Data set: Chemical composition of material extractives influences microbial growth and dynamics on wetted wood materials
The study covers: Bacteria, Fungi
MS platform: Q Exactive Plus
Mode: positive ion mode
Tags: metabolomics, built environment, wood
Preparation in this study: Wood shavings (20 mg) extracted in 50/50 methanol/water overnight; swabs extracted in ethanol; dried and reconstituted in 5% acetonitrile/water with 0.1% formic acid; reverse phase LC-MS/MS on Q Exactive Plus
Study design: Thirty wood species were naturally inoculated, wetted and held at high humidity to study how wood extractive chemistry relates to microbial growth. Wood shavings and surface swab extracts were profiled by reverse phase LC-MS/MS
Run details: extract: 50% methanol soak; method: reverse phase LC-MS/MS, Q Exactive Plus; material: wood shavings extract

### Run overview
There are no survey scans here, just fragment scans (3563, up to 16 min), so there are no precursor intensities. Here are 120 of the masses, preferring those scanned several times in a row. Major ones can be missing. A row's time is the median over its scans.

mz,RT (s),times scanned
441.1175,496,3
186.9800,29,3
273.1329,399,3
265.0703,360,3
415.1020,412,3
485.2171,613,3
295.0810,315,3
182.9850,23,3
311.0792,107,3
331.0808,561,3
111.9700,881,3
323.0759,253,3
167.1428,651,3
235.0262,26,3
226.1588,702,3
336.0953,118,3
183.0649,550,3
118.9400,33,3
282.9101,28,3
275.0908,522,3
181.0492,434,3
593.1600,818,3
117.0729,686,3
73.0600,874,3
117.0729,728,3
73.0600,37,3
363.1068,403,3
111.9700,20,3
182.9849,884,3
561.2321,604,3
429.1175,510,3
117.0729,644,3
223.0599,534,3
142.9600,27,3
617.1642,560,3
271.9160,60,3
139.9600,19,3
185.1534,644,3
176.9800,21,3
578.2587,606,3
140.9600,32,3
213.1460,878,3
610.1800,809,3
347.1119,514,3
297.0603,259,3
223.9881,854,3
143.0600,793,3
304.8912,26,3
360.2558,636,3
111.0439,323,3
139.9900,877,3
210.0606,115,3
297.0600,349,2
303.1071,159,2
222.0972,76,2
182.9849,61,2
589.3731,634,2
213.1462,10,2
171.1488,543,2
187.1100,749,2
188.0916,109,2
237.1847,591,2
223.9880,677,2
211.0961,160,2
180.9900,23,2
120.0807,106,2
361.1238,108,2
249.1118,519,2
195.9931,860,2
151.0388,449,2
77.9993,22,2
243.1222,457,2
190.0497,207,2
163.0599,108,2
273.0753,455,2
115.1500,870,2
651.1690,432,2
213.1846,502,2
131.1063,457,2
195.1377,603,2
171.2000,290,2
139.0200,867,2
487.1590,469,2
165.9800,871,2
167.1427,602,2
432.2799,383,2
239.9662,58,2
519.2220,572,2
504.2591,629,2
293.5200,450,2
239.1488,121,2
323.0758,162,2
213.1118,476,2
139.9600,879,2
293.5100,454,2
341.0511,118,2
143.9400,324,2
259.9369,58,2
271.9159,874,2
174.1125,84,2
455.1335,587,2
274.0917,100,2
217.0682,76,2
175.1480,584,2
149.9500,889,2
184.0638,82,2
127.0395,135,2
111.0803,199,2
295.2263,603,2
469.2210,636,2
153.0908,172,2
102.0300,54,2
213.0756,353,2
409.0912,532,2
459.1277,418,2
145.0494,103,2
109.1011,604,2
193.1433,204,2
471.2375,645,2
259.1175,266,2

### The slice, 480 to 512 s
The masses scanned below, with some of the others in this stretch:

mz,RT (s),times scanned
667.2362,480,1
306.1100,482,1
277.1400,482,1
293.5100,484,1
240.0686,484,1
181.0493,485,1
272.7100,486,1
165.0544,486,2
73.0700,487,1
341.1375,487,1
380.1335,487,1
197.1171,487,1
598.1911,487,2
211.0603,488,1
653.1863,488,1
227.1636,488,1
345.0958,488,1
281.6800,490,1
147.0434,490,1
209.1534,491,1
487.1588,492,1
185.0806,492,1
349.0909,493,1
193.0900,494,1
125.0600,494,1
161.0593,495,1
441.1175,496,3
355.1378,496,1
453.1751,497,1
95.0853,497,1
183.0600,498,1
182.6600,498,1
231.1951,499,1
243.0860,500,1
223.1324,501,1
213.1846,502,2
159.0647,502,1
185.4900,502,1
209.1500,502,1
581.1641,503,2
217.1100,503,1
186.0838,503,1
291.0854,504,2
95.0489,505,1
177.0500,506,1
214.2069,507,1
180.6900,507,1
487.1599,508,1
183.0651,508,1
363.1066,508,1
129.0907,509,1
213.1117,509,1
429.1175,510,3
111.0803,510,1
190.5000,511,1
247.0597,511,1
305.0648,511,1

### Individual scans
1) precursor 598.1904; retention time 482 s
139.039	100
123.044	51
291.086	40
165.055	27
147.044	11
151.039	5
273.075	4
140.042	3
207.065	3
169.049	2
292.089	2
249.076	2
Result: Likely formula C30H28O12 ([M+NH4]+, ion C30H32NO12+). Likely class: Flavonoids.
Structure candidates for C30H28O12 [M+NH4]+, most likely first: Gambiriin A1, Oc1cc(O)c(CC(O)C(c2ccc(O)c(O)c2)c2c(O)cc(O)c3c2OC(c2ccc(O)c(O)c2)C(O)C3)c(O)c1 0.38 | Gambiriin A3, Oc1cc(O)c(CC(O)C(c2ccc(O)c(O)c2)c2c(O)cc3c(c2O)CC(O)C(c2ccc(O)c(O)c2)O3)c(O)c1 0.09 | other 0.53
Peak formulas, by exact mass: 291.086 = C15H15O6+ | 165.055 = C9H9O3+ | 151.039 = C8H7O3+ | 147.044 = C9H7O2+ | 139.039 = C7H7O3+ | 123.044 = C7H7O2+

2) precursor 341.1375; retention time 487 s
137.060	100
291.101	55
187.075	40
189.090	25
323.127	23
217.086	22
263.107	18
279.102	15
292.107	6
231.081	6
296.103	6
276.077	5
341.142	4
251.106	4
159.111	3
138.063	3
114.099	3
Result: Ion formula C20H21O5+; adduct and structure open.
Peak formulas, by exact mass: 341.142 = C20H21O5+ precursor | 323.127 = C20H19O4+ (loss of H2O) | 291.101 = C19H15O3+ | 279.102 = C18H15O3+ (loss of C2H6O2) | 263.107 = C18H15O2+ (loss of C2H6O3) | 231.081 = C17H11O+ | 217.086 = C13H13O3+ | 189.090 = C12H13O2+ | 187.075 = C12H11O2+ | 137.060 = C8H9O2+

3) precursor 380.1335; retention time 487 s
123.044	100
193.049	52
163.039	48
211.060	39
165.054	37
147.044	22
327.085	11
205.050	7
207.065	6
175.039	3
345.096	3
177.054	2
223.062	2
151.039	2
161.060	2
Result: Likely formula C18H18O8 ([M+NH4]+, ion C18H22NO8+). Likely class: Flavonoids.
Peak formulas, by exact mass: 327.085 = C18H15O6+ (loss of 2 H2O + NH3) | 211.060 = C10H11O5+ | 207.065 = C11H11O4+ | 205.050 = C11H9O4+ | 193.049 = C10H9O4+ | 165.054 = C9H9O3+ | 163.039 = C9H7O3+ | 147.044 = C9H7O2+ | 123.044 = C7H7O2+

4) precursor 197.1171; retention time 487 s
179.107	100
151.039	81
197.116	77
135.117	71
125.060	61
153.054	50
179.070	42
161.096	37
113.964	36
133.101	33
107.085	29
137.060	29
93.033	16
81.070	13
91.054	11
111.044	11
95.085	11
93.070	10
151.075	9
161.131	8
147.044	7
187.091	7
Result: Best ion formula, uncertain: C11H17O3+.
Peak formulas, by exact mass: 197.116 = C11H17O3+ precursor | 179.107 = C11H15O2+ (loss of H2O) | 161.096 = C11H13O+ (loss of 2 H2O) | 153.054 = C8H9O3+ (loss of C3H8) | 151.075 = C9H11O2+ (loss of C2H6O) | 137.060 = C8H9O2+ (loss of C3H8O) | 135.117 = C10H15+ (loss of CH2O3) | 133.101 = C10H13+ (loss of CH2O2 + H2O) | 125.060 = C7H9O2+ (loss of C4H8O) | 111.044 = C6H7O2+ (loss of C5H10O) | 107.085 = C8H11+ (loss of C3H6O3) | 95.085 = C7H11+ | 93.070 = C7H9+ | 93.033 = C6H5O+ | 91.054 = C7H7+ | 81.070 = C6H9+

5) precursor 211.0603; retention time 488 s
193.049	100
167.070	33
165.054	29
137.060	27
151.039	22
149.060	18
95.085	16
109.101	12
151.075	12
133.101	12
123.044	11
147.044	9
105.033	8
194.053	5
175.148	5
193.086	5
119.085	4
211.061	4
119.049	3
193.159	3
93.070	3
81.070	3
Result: Ion formula C10H11O5+; adduct and structure open.
Peak formulas, by exact mass: 211.061 = C10H11O5+ precursor | 193.049 = C10H9O4+ (loss of H2O) | 167.070 = C9H11O3+ (loss of CO2) | 165.054 = C9H9O3+ (loss of CH2O2) | 151.039 = C8H7O3+ (loss of C2H4O2) | 149.060 = C9H9O2+ (loss of CH2O3) | 147.044 = C9H7O2+ (loss of CH2O2 + H2O) | 137.060 = C8H9O2+ (loss of C2H2O3) | 123.044 = C7H7O2+ (loss of C3H4O3) | 105.033 = C7H5O+ | 95.085 = C7H11+

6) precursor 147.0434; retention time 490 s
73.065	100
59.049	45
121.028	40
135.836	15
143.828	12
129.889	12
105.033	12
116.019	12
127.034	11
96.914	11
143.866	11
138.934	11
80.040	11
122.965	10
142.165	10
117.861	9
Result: Best ion formula, uncertain: C9H7O2+. Another ion of the same compound would help confirm this. Much of the strong signal is not assigned to this ion.

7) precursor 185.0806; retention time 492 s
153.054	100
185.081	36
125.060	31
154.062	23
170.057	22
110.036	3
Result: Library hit: 3,4,5-Trimethoxyphenol; C9H12O4; [M+H]+; COc1cc(O)cc(OC)c1OC. Compound class: Benzenoids > Phenols.
Peak formulas, by exact mass: 185.081 = C9H13O4+ precursor | 170.057 = C8H10O4+• | 154.062 = C8H10O3+• | 153.054 = C8H9O3+ (loss of CH4O) | 125.060 = C7H9O2+ (loss of C2H4O2)

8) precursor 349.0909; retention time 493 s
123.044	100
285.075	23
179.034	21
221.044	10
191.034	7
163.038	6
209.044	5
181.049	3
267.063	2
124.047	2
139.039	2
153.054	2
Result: Likely formula C17H16O8 ([M+H]+, ion C17H17O8+). Likely class: Flavonoids.
Structure candidates for C17H16O8 [M+H]+, most likely first: Dryopteric acid, O=C(O)CC1c2c(O)cc(O)cc2OC(c2ccc(O)c(O)c2)C1O 0.14 | other 0.86
Peak formulas, by exact mass: 285.075 = C16H13O5+ (loss of CH2O2 + H2O) | 221.044 = C11H9O5+ | 209.044 = C10H9O5+ | 191.034 = C10H7O4+ | 179.034 = C9H7O4+ | 163.038 = C9H7O3+ | 123.044 = C7H7O2+

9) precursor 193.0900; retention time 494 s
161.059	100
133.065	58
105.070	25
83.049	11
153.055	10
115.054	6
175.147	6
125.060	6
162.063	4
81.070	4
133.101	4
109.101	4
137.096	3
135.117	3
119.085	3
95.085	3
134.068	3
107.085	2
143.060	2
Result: Formula: undetermined. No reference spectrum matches.

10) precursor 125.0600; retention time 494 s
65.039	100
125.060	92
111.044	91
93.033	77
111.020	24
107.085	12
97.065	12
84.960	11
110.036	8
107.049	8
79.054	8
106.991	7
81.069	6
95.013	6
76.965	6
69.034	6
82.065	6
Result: Ion formula C7H9O2+; adduct and structure open. May be an in-source fragment.
Peak formulas, by exact mass: 125.060 = C7H9O2+ precursor | 111.044 = C6H7O2+ (loss of CH2) | 107.049 = C7H7O+ (loss of H2O) | 97.065 = C6H9O+ (loss of CO) | 95.013 = C5H3O2+ (loss of C2H6) | 93.033 = C6H5O+ (loss of CH4O) | 81.069 = C6H9+ (loss of CO2) | 79.054 = C6H7+ (loss of CH2O2) | 69.034 = C4H5O+ (loss of C3H4O) | 65.039 = C5H5+ (loss of C2H4O2)

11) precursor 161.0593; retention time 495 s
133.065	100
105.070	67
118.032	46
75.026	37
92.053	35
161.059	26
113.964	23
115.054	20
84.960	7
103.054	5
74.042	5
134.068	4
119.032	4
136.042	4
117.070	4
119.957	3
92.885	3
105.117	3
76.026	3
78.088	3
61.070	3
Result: Ion formula C10H9O2+; adduct and structure open.
Peak formulas, by exact mass: 161.059 = C10H9O2+ precursor | 133.065 = C9H9O+ (loss of CO) | 115.054 = C9H7+ (loss of CH2O2) | 105.070 = C8H9+ (loss of C2O2) | 103.054 = C8H7+ (loss of C2H2O2)

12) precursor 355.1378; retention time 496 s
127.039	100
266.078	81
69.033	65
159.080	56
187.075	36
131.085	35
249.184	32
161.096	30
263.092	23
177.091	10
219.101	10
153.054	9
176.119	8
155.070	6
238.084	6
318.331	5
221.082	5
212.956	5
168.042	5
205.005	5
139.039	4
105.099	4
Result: Likely formula C17H22O8 ([M+H]+, ion C17H23O8+).
Peak formulas, by exact mass: 266.078 = C13H14O6+• | 263.092 = C14H15O5+ (loss of C3H8O3) | 219.101 = C13H15O3+ | 187.075 = C12H11O2+ | 177.091 = C11H13O2+ | 161.096 = C11H13O+ | 159.080 = C11H11O+ | 155.070 = C8H11O3+ | 153.054 = C8H9O3+ | 139.039 = C7H7O3+ | 131.085 = C10H11+ | 127.039 = C6H7O3+ | 69.033 = C4H5O+

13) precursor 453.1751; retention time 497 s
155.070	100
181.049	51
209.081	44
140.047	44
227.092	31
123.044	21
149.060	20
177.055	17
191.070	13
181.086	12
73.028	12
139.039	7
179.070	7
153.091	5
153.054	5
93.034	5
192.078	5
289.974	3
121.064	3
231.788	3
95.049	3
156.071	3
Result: Ion formula C22H29O10+; adduct and structure open. Likely class: Organooxygen compounds.
Peak formulas, by exact mass: 227.092 = C11H15O5+ | 209.081 = C11H13O4+ | 191.070 = C11H11O3+ | 181.086 = C10H13O3+ | 181.049 = C9H9O4+ | 179.070 = C10H11O3+ | 177.055 = C10H9O3+ | 155.070 = C8H11O3+ | 153.091 = C9H13O2+ | 153.054 = C8H9O3+ | 149.060 = C9H9O2+ | 140.047 = C7H8O3+• | 139.039 = C7H7O3+ | 123.044 = C7H7O2+ | 93.034 = C6H5O+ | 73.028 = C3H5O2+

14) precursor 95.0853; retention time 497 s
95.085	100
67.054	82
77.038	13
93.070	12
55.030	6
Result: Ion formula C7H11+; adduct and structure open.
Peak formulas, by exact mass: 95.085 = C7H11+ precursor | 67.054 = C5H7+ (loss of C2H4)

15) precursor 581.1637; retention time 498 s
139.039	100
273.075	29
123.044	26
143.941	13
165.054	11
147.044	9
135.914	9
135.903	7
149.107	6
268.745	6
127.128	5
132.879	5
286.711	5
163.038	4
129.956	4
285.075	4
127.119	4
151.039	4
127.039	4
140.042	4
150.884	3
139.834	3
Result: Ion formula C30H29O12+; adduct and structure open. Likely class: Flavonoids.
Peak formulas, by exact mass: 285.075 = C16H13O5+ | 273.075 = C15H13O5+ | 165.054 = C9H9O3+ | 163.038 = C9H7O3+ | 147.044 = C9H7O2+ | 139.039 = C7H7O3+ | 123.044 = C7H7O2+

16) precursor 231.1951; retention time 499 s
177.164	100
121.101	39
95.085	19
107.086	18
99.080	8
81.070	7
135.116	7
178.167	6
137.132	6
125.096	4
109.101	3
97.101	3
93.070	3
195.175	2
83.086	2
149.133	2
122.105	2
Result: Likely formula C13H26O3 ([M+H]+, ion C13H27O3+).
Peak formulas, by exact mass: 177.164 = C13H21+ (loss of 3 H2O) | 137.132 = C10H17+ | 135.116 = C10H15+ | 121.101 = C9H13+ | 107.086 = C8H11+ | 99.080 = C6H11O+ | 95.085 = C7H11+ | 81.070 = C6H9+

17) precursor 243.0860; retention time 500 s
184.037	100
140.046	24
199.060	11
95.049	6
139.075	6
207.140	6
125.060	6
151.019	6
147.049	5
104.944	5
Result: Likely formula C11H14O6 ([M+H]+, ion C11H15O6+). Likely class: Benzene and substituted derivatives. A better scan would help confirm this.
Structure candidates for C11H14O6 [M+H]+, most likely first: syringylglycerol, COc1cc(C(=O)OCCO)cc(OC)c1O 0.08 | 4-(2-hydroxyethoxy)-3,5-dimethoxybenzoic acid, COc1cc(C(=O)O)cc(OC)c1OCCO 0.04 | 2,3-dihydroxy-1-(4-hydroxy-3,5-dimethoxyphenyl)propan-1-one, COc1cc(C(=O)C(O)CO)cc(OC)c1O 0.03 | other 0.85
Peak formulas, by exact mass: 199.060 = C9H11O5+ (loss of C2H4O) | 184.037 = C8H8O5+• | 140.046 = C7H8O3+• | 139.075 = C8H11O2+ | 125.060 = C7H9O2+ | 95.049 = C6H7O+

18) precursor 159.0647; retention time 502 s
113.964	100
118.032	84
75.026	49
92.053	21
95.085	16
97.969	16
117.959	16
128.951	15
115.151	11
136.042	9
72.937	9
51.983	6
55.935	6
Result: Best ion formula, uncertain: C7H11O4+. May be an in-source fragment. Much of the strong signal is not assigned to this ion.

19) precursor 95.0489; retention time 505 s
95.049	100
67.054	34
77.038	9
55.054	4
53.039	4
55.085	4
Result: Ion formula C6H7O+; adduct and structure open. May be an in-source fragment.
Peak formulas, by exact mass: 95.049 = C6H7O+ precursor | 77.038 = C6H5+ (loss of H2O) | 67.054 = C5H7+ (loss of CO) | 53.039 = C4H5+ (loss of C2H2O)

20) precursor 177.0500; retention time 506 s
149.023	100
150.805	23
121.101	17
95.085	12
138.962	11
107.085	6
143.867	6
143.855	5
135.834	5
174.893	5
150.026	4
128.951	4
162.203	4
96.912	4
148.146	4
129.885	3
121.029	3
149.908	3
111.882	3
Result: Formula: undetermined. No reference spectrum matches.

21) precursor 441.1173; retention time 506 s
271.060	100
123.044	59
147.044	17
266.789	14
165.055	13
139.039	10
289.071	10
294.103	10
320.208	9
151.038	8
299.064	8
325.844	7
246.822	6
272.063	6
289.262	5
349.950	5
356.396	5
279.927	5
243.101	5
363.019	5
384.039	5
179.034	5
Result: Likely formula C23H20O9 ([M+H]+, ion C23H21O9+).
Peak formulas, by exact mass: 289.071 = C15H13O6+ | 271.060 = C15H11O5+ | 243.101 = C15H15O3+ | 179.034 = C9H7O4+ | 165.055 = C9H9O3+ | 151.038 = C8H7O3+ | 147.044 = C9H7O2+ | 139.039 = C7H7O3+ | 123.044 = C7H7O2+

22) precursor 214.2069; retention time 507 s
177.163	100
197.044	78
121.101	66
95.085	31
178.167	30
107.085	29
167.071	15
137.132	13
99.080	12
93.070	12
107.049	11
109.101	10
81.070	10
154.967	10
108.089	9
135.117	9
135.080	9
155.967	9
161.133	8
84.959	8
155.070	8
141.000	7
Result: Formula: undetermined. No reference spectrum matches.

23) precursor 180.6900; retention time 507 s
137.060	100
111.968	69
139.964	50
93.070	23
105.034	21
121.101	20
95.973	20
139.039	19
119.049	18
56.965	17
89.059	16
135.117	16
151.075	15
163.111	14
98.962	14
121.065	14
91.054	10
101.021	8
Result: Formula: undetermined. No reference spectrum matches.

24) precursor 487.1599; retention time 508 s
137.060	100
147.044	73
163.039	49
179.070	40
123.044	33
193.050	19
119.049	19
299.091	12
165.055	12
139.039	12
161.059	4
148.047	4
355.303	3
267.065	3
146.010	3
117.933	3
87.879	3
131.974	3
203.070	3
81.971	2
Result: Likely formula C25H26O10 ([M+H]+, ion C25H27O10+). Likely class: Flavonoids.
Peak formulas, by exact mass: 299.091 = C17H15O5+ | 193.050 = C10H9O4+ | 179.070 = C10H11O3+ | 165.055 = C9H9O3+ | 163.039 = C9H7O3+ | 161.059 = C10H9O2+ | 147.044 = C9H7O2+ | 139.039 = C7H7O3+ | 137.060 = C8H9O2+ | 123.044 = C7H7O2+ | 119.049 = C8H7O+

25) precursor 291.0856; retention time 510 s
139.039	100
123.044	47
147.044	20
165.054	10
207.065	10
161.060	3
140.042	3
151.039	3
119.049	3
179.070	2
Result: C15H14O6, seen as [M+H]+. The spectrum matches epicatechin, Oc1cc(O)c2c(c1)OC(c1ccc(O)c(O)c1)C(O)C2 (MSI level 2). Alternative with the same formula: 3`,4,4`,5,7-Pentahydroxyflavan (Oc1cc(O)c2c(c1)OC(c1ccc(O)c(O)c1)CC2O). Class: Phenylpropanoids and polyketides / Flavonoids.
Peak formulas, by exact mass: 207.065 = C11H11O4+ (loss of C4H4O2) | 179.070 = C10H11O3+ | 165.054 = C9H9O3+ | 161.060 = C10H9O2+ | 151.039 = C8H7O3+ | 147.044 = C9H7O2+ | 139.039 = C7H7O3+ | 123.044 = C7H7O2+ | 119.049 = C8H7O+

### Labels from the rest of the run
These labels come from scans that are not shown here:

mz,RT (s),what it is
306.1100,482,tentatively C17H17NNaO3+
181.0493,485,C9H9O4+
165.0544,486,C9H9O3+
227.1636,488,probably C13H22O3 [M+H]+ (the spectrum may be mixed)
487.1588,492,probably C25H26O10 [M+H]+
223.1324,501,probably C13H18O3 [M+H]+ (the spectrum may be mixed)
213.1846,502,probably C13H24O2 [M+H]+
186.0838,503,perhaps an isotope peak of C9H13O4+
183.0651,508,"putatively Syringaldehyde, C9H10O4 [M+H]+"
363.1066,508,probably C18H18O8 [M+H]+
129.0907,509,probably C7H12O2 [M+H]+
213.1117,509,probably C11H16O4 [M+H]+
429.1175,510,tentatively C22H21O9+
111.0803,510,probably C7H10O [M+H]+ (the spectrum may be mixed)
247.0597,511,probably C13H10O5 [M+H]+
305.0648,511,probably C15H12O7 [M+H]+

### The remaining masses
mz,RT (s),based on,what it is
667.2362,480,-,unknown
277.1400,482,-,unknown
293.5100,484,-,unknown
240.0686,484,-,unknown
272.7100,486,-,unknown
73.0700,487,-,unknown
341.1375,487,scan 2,C20H21O5+
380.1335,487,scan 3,probably C18H18O8 [M+NH4]+
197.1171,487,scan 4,tentatively C11H17O3+
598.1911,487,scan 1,probably C30H28O12 [M+NH4]+
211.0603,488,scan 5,C10H11O5+
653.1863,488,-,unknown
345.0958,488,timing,probably [M+H-H2O]+ of the molecule that gives 380.1335 (C18H18O8)
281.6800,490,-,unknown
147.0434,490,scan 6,tentatively C9H7O2+ (the spectrum may be mixed)
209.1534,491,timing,probably [M+H-H2O]+ of the molecule that gives 227.1636 (C13H22O3)
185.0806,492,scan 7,"putatively 3,4,5-Trimethoxyphenol, C9H12O4 [M+H]+"
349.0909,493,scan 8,probably C17H16O8 [M+H]+
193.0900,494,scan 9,unknown
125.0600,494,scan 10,C7H9O2+
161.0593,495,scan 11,C10H9O2+
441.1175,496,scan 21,probably C23H20O9 [M+H]+
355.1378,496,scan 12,probably C17H22O8 [M+H]+
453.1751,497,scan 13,C22H29O10+
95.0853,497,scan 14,C7H11+
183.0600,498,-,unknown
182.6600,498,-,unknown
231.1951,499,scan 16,probably C13H26O3 [M+H]+
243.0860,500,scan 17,probably C11H14O6 [M+H]+
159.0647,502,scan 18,tentatively C7H11O4+ (the spectrum may be mixed)
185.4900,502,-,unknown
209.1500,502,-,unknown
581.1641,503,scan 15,C30H29O12+
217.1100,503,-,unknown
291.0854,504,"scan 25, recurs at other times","putatively epicatechin or an isomer, C15H14O6 [M+H]+ (perhaps background, or a peak's tail)"
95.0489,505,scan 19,C6H7O+
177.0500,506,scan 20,unknown
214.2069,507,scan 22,unknown
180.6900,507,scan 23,unknown
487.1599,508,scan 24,probably C25H26O10 [M+H]+
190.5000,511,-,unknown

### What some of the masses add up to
- At 487 s, 2 masses probably come from one molecule, C18H18O8: 380.1335 [M+NH4]+ and 345.0958 [M+H-H2O]+.
- At 488 s, 2 masses probably come from one molecule, C13H22O3: 227.1636 [M+H]+ and 209.1534 [M+H-H2O]+.